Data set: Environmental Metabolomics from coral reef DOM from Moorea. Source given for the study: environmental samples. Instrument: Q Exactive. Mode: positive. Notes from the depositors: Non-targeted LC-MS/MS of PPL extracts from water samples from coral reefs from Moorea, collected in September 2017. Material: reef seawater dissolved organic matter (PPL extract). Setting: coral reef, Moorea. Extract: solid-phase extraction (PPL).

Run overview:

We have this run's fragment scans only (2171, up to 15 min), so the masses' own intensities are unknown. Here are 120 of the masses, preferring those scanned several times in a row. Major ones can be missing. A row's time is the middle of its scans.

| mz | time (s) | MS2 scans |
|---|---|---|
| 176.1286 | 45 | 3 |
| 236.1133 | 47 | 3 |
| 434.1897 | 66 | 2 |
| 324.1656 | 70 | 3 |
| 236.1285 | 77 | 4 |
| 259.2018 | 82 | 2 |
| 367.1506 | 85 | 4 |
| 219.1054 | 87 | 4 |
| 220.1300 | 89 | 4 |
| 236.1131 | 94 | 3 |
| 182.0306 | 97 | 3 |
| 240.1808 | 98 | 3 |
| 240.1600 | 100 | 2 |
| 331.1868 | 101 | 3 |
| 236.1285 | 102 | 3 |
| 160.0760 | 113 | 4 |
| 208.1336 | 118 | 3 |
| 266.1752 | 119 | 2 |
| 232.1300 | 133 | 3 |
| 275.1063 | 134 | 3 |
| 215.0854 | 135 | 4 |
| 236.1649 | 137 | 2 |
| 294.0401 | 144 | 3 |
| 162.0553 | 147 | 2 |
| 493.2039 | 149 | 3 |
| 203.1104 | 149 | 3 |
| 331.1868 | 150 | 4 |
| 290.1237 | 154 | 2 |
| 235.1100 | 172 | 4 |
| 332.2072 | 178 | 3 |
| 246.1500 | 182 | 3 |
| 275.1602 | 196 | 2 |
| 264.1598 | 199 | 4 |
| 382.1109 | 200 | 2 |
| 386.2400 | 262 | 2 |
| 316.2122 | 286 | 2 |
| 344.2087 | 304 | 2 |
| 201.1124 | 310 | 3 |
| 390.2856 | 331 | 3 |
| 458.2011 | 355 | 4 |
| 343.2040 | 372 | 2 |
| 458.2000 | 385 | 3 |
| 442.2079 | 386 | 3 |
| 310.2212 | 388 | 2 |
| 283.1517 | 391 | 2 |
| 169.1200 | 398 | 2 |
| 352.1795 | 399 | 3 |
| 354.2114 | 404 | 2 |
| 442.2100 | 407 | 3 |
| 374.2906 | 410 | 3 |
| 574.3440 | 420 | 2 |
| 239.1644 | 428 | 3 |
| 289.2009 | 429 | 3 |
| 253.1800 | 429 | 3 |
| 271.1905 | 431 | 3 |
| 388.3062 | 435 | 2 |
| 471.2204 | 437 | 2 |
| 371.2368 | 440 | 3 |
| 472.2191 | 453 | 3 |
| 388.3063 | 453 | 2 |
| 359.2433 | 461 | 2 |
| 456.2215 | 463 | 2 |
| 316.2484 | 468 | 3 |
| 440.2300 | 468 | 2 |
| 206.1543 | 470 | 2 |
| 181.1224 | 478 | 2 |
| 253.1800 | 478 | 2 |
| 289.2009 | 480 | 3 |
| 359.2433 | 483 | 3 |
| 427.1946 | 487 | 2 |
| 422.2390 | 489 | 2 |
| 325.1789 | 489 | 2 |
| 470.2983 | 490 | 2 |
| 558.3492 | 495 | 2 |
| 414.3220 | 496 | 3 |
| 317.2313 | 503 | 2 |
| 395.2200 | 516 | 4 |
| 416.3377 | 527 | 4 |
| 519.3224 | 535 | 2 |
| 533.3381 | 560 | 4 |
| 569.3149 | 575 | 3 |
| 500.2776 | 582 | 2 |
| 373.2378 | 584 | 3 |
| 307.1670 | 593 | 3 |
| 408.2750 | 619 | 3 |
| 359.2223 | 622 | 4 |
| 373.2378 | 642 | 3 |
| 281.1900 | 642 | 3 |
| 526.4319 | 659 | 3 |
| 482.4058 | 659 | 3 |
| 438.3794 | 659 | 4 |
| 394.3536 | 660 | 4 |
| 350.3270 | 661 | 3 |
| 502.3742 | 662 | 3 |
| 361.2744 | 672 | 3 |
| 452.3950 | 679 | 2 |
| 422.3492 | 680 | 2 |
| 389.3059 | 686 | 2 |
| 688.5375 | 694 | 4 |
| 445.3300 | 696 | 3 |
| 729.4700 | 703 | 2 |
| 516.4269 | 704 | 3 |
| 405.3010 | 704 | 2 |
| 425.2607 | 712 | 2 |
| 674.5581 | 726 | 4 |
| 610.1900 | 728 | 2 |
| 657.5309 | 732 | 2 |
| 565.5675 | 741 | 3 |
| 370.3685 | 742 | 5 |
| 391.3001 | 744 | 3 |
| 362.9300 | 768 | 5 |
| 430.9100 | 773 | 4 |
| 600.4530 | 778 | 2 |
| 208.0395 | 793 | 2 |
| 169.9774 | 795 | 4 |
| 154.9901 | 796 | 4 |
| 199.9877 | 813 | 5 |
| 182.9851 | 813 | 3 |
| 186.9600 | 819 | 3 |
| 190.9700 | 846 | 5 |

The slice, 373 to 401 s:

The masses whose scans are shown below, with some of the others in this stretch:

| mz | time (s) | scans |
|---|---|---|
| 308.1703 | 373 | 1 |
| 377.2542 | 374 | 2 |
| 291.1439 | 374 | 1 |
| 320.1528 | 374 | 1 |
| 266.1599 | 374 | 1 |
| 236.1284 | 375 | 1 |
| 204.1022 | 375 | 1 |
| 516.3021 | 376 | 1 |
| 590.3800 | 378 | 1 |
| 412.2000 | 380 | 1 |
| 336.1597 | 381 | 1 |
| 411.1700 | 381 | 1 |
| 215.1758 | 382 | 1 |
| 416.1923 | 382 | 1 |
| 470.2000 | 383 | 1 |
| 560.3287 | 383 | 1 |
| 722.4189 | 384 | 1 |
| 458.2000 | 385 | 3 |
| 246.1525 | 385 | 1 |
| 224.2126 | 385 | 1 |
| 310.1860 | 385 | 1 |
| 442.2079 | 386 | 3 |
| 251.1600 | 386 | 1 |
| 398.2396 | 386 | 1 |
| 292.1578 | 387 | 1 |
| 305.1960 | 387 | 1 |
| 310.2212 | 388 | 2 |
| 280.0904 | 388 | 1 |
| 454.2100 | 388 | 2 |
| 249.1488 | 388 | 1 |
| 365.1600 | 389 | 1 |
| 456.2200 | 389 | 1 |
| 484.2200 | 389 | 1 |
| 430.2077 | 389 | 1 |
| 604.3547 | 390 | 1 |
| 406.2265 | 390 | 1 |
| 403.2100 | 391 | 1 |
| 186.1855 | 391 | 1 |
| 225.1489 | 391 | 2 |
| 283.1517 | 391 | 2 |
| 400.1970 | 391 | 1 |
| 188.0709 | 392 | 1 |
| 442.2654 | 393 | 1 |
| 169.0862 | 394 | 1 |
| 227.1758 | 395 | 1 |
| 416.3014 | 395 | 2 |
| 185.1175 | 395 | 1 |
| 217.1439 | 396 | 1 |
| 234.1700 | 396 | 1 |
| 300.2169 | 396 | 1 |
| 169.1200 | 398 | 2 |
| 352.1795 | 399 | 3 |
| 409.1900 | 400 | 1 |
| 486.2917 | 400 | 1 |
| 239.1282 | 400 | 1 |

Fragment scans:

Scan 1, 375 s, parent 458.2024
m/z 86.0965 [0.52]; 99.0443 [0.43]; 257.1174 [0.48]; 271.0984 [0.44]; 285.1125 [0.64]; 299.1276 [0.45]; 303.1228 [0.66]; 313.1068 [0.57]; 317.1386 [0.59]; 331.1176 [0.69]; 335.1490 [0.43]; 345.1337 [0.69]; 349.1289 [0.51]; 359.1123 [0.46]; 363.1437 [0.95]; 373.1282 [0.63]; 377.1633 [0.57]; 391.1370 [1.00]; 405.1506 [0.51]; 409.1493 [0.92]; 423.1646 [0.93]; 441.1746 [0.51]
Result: The ion is C21H32NO10+. Estimated probability 1.00.
Peak formulas, by exact mass: 441.1746 C21H29O10+ loss of NH3; 423.1646 C21H27O9+ loss of H2O + NH3; 409.1493 C20H25O9+; 373.1282 C20H21O7+; 363.1437 C19H23O7+; 359.1123 C19H19O7+; 349.1289 C18H21O7+; 345.1337 C19H21O6+; 335.1490 C18H23O6+ loss of C3H9NO4; 331.1176 C18H19O6+; 317.1386 C18H21O5+; 313.1068 C18H17O5+; 299.1276 C18H19O4+; 99.0443 C5H7O2+

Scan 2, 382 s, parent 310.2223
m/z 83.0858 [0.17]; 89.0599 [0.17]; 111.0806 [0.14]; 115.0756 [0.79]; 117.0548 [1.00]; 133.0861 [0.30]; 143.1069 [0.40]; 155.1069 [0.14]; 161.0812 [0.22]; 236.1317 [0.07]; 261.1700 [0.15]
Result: Likely formula C14H28O6 ([M+NH4]+, ion C14H32NO6+). A better scan would help confirm this. Estimated probability 0.90.
Peak formulas, by exact mass: 261.1700 C13H25O5+; 161.0812 C7H13O4+; 155.1069 C9H15O2+; 143.1069 C8H15O2+; 133.0861 C6H13O3+ loss of C8H19NO3; 117.0548 C5H9O3+; 115.0756 C6H11O2+; 111.0806 C7H11O+; 89.0599 C4H9O2+; 83.0858 C6H11+

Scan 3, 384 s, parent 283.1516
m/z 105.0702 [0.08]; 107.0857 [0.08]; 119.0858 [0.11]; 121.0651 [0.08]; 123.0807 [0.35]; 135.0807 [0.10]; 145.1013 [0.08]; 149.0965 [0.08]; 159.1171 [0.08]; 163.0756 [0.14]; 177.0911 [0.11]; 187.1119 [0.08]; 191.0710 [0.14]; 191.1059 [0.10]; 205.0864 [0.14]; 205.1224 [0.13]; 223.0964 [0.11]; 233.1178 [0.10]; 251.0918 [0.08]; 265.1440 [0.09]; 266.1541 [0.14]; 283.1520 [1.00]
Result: Likely formula C13H24O5 ([M+Na]+, ion C13H24NaO5+). Another ion of the same compound would help confirm this. Estimated probability 0.77.
Peak formulas, by exact mass: 283.1520 C13H24NaO5+ precursor; 205.1224 C13H17O2+; 191.1059 C12H15O2+; 187.1119 C13H15O+; 177.0911 C11H13O2+; 163.0756 C10H11O2+; 159.1171 C12H15+; 149.0965 C10H13O+; 145.1013 C11H13+; 135.0807 C9H11O+; 123.0807 C8H11O+; 121.0651 C8H9O+; 119.0858 C9H11+; 107.0857 C8H11+; 105.0702 C8H9+

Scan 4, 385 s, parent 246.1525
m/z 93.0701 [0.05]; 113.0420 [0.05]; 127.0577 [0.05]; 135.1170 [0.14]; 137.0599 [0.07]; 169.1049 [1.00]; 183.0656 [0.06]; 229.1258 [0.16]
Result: The ion is C12H24NO2S+. Estimated probability 1.00.
Peak formulas, by exact mass: 229.1258 C12H21O2S+ loss of NH3; 169.1049 C10H17S+ loss of C2H7NO2; 135.1170 C10H15+; 127.0577 C7H11S+ loss of C5H13NO2; 113.0420 C6H9S+ loss of C6H15NO2; 93.0701 C7H9+

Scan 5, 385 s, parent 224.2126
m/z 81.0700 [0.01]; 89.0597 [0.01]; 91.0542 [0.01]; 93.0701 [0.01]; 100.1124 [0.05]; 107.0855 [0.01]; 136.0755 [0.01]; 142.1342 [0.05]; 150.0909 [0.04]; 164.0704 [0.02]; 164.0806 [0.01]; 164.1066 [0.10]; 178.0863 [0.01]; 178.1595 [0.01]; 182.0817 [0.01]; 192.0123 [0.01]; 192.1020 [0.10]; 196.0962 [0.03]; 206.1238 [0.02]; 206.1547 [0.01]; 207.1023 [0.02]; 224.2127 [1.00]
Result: Fragments with one fitting formula: 142.1342 C7H16N3+, 107.0855 C8H11+, 100.1124 C6H14N+, 93.0701 C7H9+, 81.0700 C6H9+. Formula: undetermined. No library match.

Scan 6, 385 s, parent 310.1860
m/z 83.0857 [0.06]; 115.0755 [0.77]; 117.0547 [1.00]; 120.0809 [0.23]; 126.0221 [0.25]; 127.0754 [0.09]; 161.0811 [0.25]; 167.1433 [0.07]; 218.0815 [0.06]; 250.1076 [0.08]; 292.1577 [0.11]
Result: Best ion formula, uncertain: C13H28NO7+. Estimated probability 0.81.
Peak formulas, by exact mass: 167.1433 C11H19O+; 161.0811 C7H13O4+ loss of C6H15NO3; 127.0754 C7H11O2+; 117.0547 C5H9O3+ loss of C8H19NO4; 115.0755 C6H11O2+ loss of C7H17NO5; 83.0857 C6H11+

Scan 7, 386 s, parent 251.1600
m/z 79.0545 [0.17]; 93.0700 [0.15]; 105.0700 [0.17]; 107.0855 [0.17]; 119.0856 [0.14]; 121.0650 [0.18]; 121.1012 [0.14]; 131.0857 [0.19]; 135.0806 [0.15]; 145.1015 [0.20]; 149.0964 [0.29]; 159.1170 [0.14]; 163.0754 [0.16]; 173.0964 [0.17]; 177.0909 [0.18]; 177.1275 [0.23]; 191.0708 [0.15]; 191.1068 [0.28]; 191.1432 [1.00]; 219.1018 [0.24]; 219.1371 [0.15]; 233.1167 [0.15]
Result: Formula: undetermined. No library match.

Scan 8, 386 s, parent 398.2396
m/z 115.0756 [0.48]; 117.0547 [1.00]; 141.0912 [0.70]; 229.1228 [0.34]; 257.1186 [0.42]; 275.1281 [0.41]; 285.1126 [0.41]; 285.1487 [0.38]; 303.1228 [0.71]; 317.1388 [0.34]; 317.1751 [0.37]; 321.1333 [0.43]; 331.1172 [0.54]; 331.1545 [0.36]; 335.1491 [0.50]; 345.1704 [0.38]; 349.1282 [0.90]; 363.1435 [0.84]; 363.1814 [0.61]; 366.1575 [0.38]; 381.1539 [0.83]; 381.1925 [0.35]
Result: Likely formula C17H32O9 ([M+NH4]+, ion C17H36NO9+). Much of the strong signal is not assigned to this ion.

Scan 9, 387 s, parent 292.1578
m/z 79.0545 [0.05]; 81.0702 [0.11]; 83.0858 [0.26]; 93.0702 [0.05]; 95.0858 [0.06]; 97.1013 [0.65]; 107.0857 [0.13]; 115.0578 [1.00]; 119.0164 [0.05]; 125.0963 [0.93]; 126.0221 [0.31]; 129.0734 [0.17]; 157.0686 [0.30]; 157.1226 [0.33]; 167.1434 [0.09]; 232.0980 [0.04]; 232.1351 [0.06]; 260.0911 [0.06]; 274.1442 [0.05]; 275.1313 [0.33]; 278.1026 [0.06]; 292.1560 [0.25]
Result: Best ion formula, uncertain: C13H26NO4S+. A better scan would help confirm this. Estimated probability 0.71.
Possible structures for C13H25NO4S [M+H]+ (probability): CCCCCCCC(CC(=O)O)SCC(N)C(=O)O (in silico) (10%); something else (90%)
Peak formulas, by exact mass: 292.1560 C13H26NO4S+ precursor; 275.1313 C13H23O4S+ loss of NH3; 167.1434 C11H19O+ loss of C2H7NO3S; 157.1226 C9H17O2+ loss of C4H9NO2S; 157.0686 C8H13OS+ loss of C5H13NO3; 129.0734 C7H13S+ loss of C6H13NO4; 126.0221 C2H8NO3S+ loss of C11H18O; 125.0963 C8H13O+ loss of C5H13NO3S; 119.0164 C4H7O2S+ loss of C9H19NO2; 115.0578 C6H11S+ loss of C7H15NO4; 107.0857 C8H11+; 97.1013 C7H13+ loss of C6H13NO4S; 95.0858 C7H11+ loss of C6H15NO4S; 93.0702 C7H9+; 83.0858 C6H11+; 81.0702 C6H9+; 79.0545 C6H7+

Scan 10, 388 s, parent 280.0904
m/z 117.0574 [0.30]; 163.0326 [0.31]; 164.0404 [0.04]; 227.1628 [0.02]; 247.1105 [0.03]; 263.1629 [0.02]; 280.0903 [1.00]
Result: Likely formula C16H13N3S ([M+H]+, ion C16H14N3S+). Estimated probability 0.96. Class: Thioethers.
Peak formulas, by exact mass: 280.0903 C16H14N3S+ precursor; 164.0404 C8H8N2S+•; 163.0326 C8H7N2S+ loss of C8H7N; 117.0574 C8H7N+•

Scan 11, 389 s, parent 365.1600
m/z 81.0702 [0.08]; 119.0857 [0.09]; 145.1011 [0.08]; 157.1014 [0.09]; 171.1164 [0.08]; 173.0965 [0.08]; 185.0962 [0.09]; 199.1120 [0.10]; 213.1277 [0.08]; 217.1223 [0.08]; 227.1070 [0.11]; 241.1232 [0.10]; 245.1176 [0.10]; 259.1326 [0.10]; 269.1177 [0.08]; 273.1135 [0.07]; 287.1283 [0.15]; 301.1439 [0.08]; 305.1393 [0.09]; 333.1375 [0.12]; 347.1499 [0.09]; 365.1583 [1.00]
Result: Likely formula C19H24O7 ([M+H]+, ion C19H25O7+). Estimated probability 0.72.
Peak formulas, by exact mass: 365.1583 C19H25O7+ precursor; 347.1499 C19H23O6+ loss of H2O; 305.1393 C17H21O5+ loss of C2H4O2; 301.1439 C18H21O4+ loss of CH2O2 + H2O; 287.1283 C17H19O4+ loss of C2H6O3; 273.1135 C16H17O4+ loss of C3H8O3; 269.1177 C17H17O3+; 259.1326 C16H19O3+ loss of C3H6O4; 245.1176 C15H17O3+ loss of C4H8O4; 241.1232 C16H17O2+ loss of C3H8O5; 227.1070 C15H15O2+ loss of C4H10O5; 217.1223 C14H17O2+ loss of C5H8O5; 213.1277 C15H17O+ loss of C4H8O6; 199.1120 C14H15O+ loss of C5H10O6; 185.0962 C13H13O+ loss of C6H12O6; 173.0965 C12H13O+ loss of C7H12O6; 171.1164 C13H15+ loss of C6H10O7; 157.1014 C12H13+; 145.1011 C11H13+; 119.0857 C9H11+; 81.0702 C6H9+

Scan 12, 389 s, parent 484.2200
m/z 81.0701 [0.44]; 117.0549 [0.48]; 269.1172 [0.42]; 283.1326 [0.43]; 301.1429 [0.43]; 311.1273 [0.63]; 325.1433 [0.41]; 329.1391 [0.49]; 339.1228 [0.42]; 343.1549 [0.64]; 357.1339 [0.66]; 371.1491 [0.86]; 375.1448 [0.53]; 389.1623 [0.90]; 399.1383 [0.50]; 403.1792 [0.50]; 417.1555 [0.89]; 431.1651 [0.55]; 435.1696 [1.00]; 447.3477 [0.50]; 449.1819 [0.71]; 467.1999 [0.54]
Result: The ion is C23H34NO10+. Estimated probability 1.00.
Peak formulas, by exact mass: 449.1819 C23H29O9+ loss of H2O + NH3; 417.1555 C22H25O8+; 375.1448 C20H23O7+; 371.1491 C21H23O6+; 357.1339 C20H21O6+; 343.1549 C20H23O5+; 339.1228 C20H19O5+; 325.1433 C20H21O4+; 301.1429 C18H21O4+ loss of C5H13NO6; 117.0549 C5H9O3+; 81.0701 C6H9+

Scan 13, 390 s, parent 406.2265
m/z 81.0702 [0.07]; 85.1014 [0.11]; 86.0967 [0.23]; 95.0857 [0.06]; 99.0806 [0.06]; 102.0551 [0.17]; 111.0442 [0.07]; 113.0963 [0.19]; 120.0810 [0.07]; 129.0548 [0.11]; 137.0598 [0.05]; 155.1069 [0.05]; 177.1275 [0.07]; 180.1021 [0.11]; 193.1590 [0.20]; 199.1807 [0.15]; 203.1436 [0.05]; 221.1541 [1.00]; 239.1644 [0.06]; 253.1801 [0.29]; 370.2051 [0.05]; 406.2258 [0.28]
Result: Likely formula C19H35NO6S ([M+H]+, ion C19H36NO6S+). Estimated probability 0.82.
Peak formulas, by exact mass: 406.2258 C19H36NO6S+ precursor; 370.2051 C19H32NO4S+ loss of 2 H2O; 253.1801 C15H25O3+ loss of C4H11NO3S; 239.1644 C14H23O3+ loss of C5H13NO3S; 221.1541 C14H21O2+; 203.1436 C14H19O+; 193.1590 C13H21O+; 180.1021 C10H14NO2+; 177.1275 C12H17O+; 155.1069 C9H15O2+; 137.0598 C8H9O2+; 129.0548 C6H9O3+; 120.0810 C8H10N+; 113.0963 C7H13O+; 111.0442 C6H7O2+; 102.0551 C4H8NO2+; 99.0806 C6H11O+; 95.0857 C7H11+; 86.0967 C5H12N+; 85.1014 C6H13+; 81.0702 C6H9+

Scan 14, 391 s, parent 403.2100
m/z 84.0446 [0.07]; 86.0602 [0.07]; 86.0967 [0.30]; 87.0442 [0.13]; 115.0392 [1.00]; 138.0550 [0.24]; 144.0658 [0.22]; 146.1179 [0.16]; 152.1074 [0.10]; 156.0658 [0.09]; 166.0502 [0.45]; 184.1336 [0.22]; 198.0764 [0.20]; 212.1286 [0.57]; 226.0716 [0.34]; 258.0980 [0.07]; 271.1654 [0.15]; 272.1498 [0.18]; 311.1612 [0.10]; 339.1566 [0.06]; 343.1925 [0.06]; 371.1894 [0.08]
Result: Fragments with one fitting formula: 156.0658 C7H10NO3+, 152.1074 C9H14NO+, 146.1179 C7H16NO2+, 144.0658 C6H10NO3+, 138.0550 C7H8NO2+, 115.0392 C5H7O3+, 87.0442 C4H7O2+, 86.0967 C5H12N+, 86.0602 C4H8NO+, 84.0446 C4H6NO+. Commonly read as 86.0967 (leucine or isoleucine immonium), though other structures fit. Formula: undetermined. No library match.

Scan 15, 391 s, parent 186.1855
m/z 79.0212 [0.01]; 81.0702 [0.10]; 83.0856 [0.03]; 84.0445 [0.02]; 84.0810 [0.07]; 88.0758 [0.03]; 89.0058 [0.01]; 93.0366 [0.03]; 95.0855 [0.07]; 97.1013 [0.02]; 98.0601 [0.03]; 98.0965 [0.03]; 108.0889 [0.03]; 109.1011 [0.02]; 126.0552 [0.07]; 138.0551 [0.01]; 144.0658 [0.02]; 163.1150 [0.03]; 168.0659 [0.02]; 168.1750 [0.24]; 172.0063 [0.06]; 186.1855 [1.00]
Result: Likely formula C11H23NO ([M+H]+, ion C11H24NO+). Estimated probability 0.73.
Peak formulas, by exact mass: 186.1855 C11H24NO+ precursor; 168.1750 C11H22N+ loss of H2O; 109.1011 C8H13+; 98.0965 C6H12N+ loss of C5H12O; 97.1013 C7H13+ loss of C4H11NO; 95.0855 C7H11+; 88.0758 C4H10NO+ loss of C7H14; 84.0810 C5H10N+ loss of C6H14O; 83.0856 C6H11+ loss of C5H13NO; 81.0702 C6H9+

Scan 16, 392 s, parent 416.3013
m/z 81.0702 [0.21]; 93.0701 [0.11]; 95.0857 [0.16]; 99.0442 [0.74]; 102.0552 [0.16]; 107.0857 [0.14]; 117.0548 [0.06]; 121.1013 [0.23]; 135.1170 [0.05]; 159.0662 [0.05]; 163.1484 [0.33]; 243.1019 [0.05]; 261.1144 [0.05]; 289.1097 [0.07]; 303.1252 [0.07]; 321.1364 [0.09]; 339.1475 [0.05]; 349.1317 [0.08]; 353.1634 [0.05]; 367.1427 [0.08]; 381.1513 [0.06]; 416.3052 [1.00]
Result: Fragments with one fitting formula: 163.1484 C12H19+, 135.1170 C10H15+, 121.1013 C9H13+, 117.0548 C5H9O3+, 107.0857 C8H11+, 102.0552 C4H8NO2+, 99.0442 C5H7O2+, 95.0857 C7H11+, 93.0701 C7H9+, 81.0702 C6H9+. Ranked ion formulas (unconfirmed): C22H42NO6+ 0.48. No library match.

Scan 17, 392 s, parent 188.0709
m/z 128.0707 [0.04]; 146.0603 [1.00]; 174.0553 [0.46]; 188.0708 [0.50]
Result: The ion is C11H10NO2+. Estimated probability 1.00.
Peak formulas, by exact mass: 188.0708 C11H10NO2+ precursor; 174.0553 C10H8NO2+ loss of CH2; 146.0603 C9H8NO+ loss of C2H2O

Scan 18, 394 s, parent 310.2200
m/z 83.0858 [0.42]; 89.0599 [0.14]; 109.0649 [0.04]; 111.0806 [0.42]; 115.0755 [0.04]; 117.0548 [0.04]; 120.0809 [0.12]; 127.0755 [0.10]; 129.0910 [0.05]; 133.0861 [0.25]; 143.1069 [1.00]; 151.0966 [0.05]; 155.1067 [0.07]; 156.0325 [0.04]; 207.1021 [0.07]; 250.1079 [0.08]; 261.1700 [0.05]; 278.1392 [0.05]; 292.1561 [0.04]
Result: Fragments with one fitting formula: 120.0809 C8H10N+, 111.0806 C7H11O+, 89.0599 C4H9O2+, 83.0858 C6H11+. Formula: undetermined. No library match.

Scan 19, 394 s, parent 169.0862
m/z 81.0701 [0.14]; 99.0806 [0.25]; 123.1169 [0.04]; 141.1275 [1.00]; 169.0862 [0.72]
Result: The ion is C9H13O3+.

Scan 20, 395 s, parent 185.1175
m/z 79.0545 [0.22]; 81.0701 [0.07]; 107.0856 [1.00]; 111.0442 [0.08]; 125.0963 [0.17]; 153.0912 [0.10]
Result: The ion is C10H17O3+. Estimated probability 0.97.
Peak formulas, by exact mass: 153.0912 C9H13O2+ loss of CH4O; 125.0963 C8H13O+ loss of C2H4O2; 111.0442 C6H7O2+ loss of C4H10O; 107.0856 C8H11+ loss of C2H6O3; 81.0701 C6H9+ loss of C4H8O3; 79.0545 C6H7+ loss of C4H10O3

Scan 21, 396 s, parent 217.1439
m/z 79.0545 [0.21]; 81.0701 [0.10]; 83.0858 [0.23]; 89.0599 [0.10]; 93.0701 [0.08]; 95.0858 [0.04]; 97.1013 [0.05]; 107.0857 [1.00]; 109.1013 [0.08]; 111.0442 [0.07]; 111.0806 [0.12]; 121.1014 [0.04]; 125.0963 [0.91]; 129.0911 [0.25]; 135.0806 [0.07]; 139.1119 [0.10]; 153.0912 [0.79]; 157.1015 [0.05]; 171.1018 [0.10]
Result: Tentatively 10-Methoxy-10-oxodecanoic acid, COC(=O)CCCCCCCCC(=O)O or a related isomer (C11H20O4, [M+H]+). Estimated probability 0.54.
Peak formulas, by exact mass: 171.1018 C9H15O3+ loss of C2H6O; 153.0912 C9H13O2+; 139.1119 C9H15O+ loss of C2H6O3; 135.0806 C9H11O+; 129.0911 C7H13O2+ loss of C4H8O2; 125.0963 C8H13O+ loss of C3H8O3; 121.1014 C9H13+; 111.0806 C7H11O+ loss of C4H10O3; 111.0442 C6H7O2+; 109.1013 C8H13+ loss of C3H8O4; 107.0857 C8H11+; 97.1013 C7H13+ loss of C4H8O4; 95.0858 C7H11+ loss of C4H10O4; 93.0701 C7H9+; 89.0599 C4H9O2+ loss of C7H12O2; 83.0858 C6H11+ loss of C5H10O4; 81.0701 C6H9+ loss of C5H12O4; 79.0545 C6H7+

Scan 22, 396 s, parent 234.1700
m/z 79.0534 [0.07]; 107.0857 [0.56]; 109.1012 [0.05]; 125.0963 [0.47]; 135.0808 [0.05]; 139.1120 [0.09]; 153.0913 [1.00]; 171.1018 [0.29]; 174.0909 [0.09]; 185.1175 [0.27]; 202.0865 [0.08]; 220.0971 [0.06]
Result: Elutes with scan 21, and the two masses fit one molecule, C11H20O4, as [M+H]+ there and [M+NH4]+ here. That would make the ion C11H24NO4+.
Peak formulas, by exact mass: 185.1175 C10H17O3+; 171.1018 C9H15O3+; 153.0913 C9H13O2+; 139.1120 C9H15O+; 135.0808 C9H11O+; 125.0963 C8H13O+; 109.1012 C8H13+; 107.0857 C8H11+; 79.0534 C6H7+

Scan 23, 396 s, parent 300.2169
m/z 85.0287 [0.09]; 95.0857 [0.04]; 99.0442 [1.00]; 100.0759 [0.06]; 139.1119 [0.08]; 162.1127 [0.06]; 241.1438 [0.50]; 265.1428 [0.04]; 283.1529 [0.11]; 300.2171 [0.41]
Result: The ion is C16H30NO4+. Estimated probability 1.00. Class: Fatty Acyls.
Possible structures for C16H30NO4 [M]+ (probability): [4-carboxy-3-[(E)-oct-2-enoyl]oxybutyl]-trimethylazanium, CCCCCC=CC(=O)OC(CC[N+](C)(C)C)CC(=O)O (22%); something else (78%)
Peak formulas, by exact mass: 300.2171 C16H30NO4+ precursor; 241.1438 C13H21O4+ loss of C3H9N; 162.1127 C7H16NO3+ loss of C9H14O; 139.1119 C9H15O+ loss of C7H15NO3; 100.0759 C5H10NO+; 99.0442 C5H7O2+; 95.0857 C7H11+; 85.0287 C4H5O2+

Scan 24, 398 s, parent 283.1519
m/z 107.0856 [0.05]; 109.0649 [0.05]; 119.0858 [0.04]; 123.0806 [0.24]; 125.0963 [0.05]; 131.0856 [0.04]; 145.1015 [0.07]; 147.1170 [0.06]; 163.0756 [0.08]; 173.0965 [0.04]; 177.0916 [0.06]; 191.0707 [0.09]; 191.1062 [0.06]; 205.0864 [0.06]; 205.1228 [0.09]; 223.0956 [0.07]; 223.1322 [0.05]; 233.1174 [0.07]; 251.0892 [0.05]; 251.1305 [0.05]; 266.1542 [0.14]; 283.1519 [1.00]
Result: Fragments with one fitting formula: 147.1170 C11H15+, 145.1015 C11H13+, 131.0856 C10H11+, 125.0963 C8H13O+, 119.0858 C9H11+, 107.0856 C8H11+. Formula: undetermined. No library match.

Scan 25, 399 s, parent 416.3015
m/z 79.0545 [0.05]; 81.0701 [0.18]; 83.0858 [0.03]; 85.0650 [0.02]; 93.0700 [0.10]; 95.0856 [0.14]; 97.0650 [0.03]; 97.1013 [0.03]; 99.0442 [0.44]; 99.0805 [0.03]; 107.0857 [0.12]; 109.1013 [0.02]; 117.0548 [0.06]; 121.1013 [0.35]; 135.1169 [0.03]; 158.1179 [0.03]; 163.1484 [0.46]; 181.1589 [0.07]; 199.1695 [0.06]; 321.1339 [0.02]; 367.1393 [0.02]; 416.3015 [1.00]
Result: Best ion formula, uncertain: C22H42NO6+. Estimated probability 0.88.
Peak formulas, by exact mass: 416.3015 C22H42NO6+ precursor; 199.1695 C12H23O2+; 181.1589 C12H21O+; 163.1484 C12H19+; 158.1179 C8H16NO2+; 135.1169 C10H15+; 121.1013 C9H13+; 117.0548 C5H9O3+; 109.1013 C8H13+; 107.0857 C8H11+; 99.0805 C6H11O+; 99.0442 C5H7O2+; 97.1013 C7H13+; 97.0650 C6H9O+; 95.0856 C7H11+; 93.0700 C7H9+; 85.0650 C5H9O+; 83.0858 C6H11+; 81.0701 C6H9+; 79.0545 C6H7+

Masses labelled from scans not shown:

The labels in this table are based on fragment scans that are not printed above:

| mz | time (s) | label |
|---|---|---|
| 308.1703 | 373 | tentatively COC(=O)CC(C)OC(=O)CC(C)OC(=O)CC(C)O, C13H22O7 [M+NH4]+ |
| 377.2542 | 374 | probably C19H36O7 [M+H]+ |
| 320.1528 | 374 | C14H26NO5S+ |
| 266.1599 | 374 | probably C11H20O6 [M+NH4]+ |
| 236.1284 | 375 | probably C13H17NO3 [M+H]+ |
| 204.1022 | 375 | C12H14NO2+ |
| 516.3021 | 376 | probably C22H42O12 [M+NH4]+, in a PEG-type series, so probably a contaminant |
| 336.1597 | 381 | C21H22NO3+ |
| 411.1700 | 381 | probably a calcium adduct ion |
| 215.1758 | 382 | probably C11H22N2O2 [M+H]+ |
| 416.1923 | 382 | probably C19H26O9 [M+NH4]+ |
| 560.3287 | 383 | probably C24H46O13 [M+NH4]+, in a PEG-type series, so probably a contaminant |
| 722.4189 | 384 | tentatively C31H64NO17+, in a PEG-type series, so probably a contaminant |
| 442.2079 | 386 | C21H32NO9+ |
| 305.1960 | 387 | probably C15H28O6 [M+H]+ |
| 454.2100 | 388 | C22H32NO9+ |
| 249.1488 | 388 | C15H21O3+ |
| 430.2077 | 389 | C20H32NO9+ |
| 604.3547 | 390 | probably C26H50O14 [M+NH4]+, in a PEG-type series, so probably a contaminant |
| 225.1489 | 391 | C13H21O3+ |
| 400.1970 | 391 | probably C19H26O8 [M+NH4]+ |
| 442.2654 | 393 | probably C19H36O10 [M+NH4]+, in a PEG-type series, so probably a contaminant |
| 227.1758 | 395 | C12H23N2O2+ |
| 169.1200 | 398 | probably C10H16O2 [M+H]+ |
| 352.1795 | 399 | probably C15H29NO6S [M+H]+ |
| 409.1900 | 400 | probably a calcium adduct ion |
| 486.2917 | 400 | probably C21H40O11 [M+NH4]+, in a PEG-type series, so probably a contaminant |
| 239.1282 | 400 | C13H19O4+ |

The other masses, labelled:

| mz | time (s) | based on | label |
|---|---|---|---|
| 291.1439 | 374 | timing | probably [M+H]+ of the molecule that gives 308.1703 (tentatively COC(=O)CC(C)OC(=O)CC(C)OC(=O)CC(C)O) |
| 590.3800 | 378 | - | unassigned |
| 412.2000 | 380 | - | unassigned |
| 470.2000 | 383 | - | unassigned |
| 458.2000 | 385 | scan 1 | C21H32NO10+ |
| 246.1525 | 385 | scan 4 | C12H24NO2S+ |
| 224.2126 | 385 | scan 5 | unassigned |
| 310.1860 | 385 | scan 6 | tentatively C13H28NO7+ |
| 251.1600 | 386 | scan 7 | unassigned |
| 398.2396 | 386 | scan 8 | probably C17H32O9 [M+NH4]+ (the spectrum may be mixed), in a PEG-type series, so probably a contaminant |
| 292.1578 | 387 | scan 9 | tentatively C13H26NO4S+ |
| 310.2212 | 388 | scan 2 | probably C14H28O6 [M+NH4]+ |
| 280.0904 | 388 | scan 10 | probably C16H13N3S [M+H]+ |
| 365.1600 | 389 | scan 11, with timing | probably [M+H-H2O]+ of the molecule that gives 400.1970 (C19H26O8) |
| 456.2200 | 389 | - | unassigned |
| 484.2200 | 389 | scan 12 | C23H34NO10+ |
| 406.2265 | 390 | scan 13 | probably C19H35NO6S [M+H]+ |
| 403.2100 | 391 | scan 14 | unassigned |
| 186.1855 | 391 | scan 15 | probably C11H23NO [M+H]+ |
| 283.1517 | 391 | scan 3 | probably C13H24O5 [M+Na]+ |
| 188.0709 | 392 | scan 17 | C11H10NO2+ |
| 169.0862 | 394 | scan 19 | probably C9H13O3+ |
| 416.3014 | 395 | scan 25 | tentatively C22H42NO6+ |
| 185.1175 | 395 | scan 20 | C10H17O3+ |
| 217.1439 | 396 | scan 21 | tentatively 10-Methoxy-10-oxodecanoic acid or an isomer, C11H20O4 [M+H]+, usually a lab contaminant |
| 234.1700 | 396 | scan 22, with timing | probably [M+NH4]+ of the molecule that gives 217.1439 (tentatively 10-Methoxy-10-oxodecanoic acid or an isomer), usually a lab contaminant |
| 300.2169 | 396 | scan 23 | C16H30NO4+ |

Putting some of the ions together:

- At 373 s, 2 masses probably come from one molecule, tentatively COC(=O)CC(C)OC(=O)CC(C)OC(=O)CC(C)O (C13H22O7): 308.1703 [M+NH4]+ and 291.1439 [M+H]+.
- At 391 s, 2 masses probably come from one molecule, C19H26O8: 400.1970 [M+NH4]+ and 365.1600 [M+H-H2O]+.
- At 396 s, 2 masses probably come from one molecule, tentatively 10-Methoxy-10-oxodecanoic acid or an isomer (C11H20O4), usually a lab contaminant: 217.1439 [M+H]+ and 234.1700 [M+NH4]+.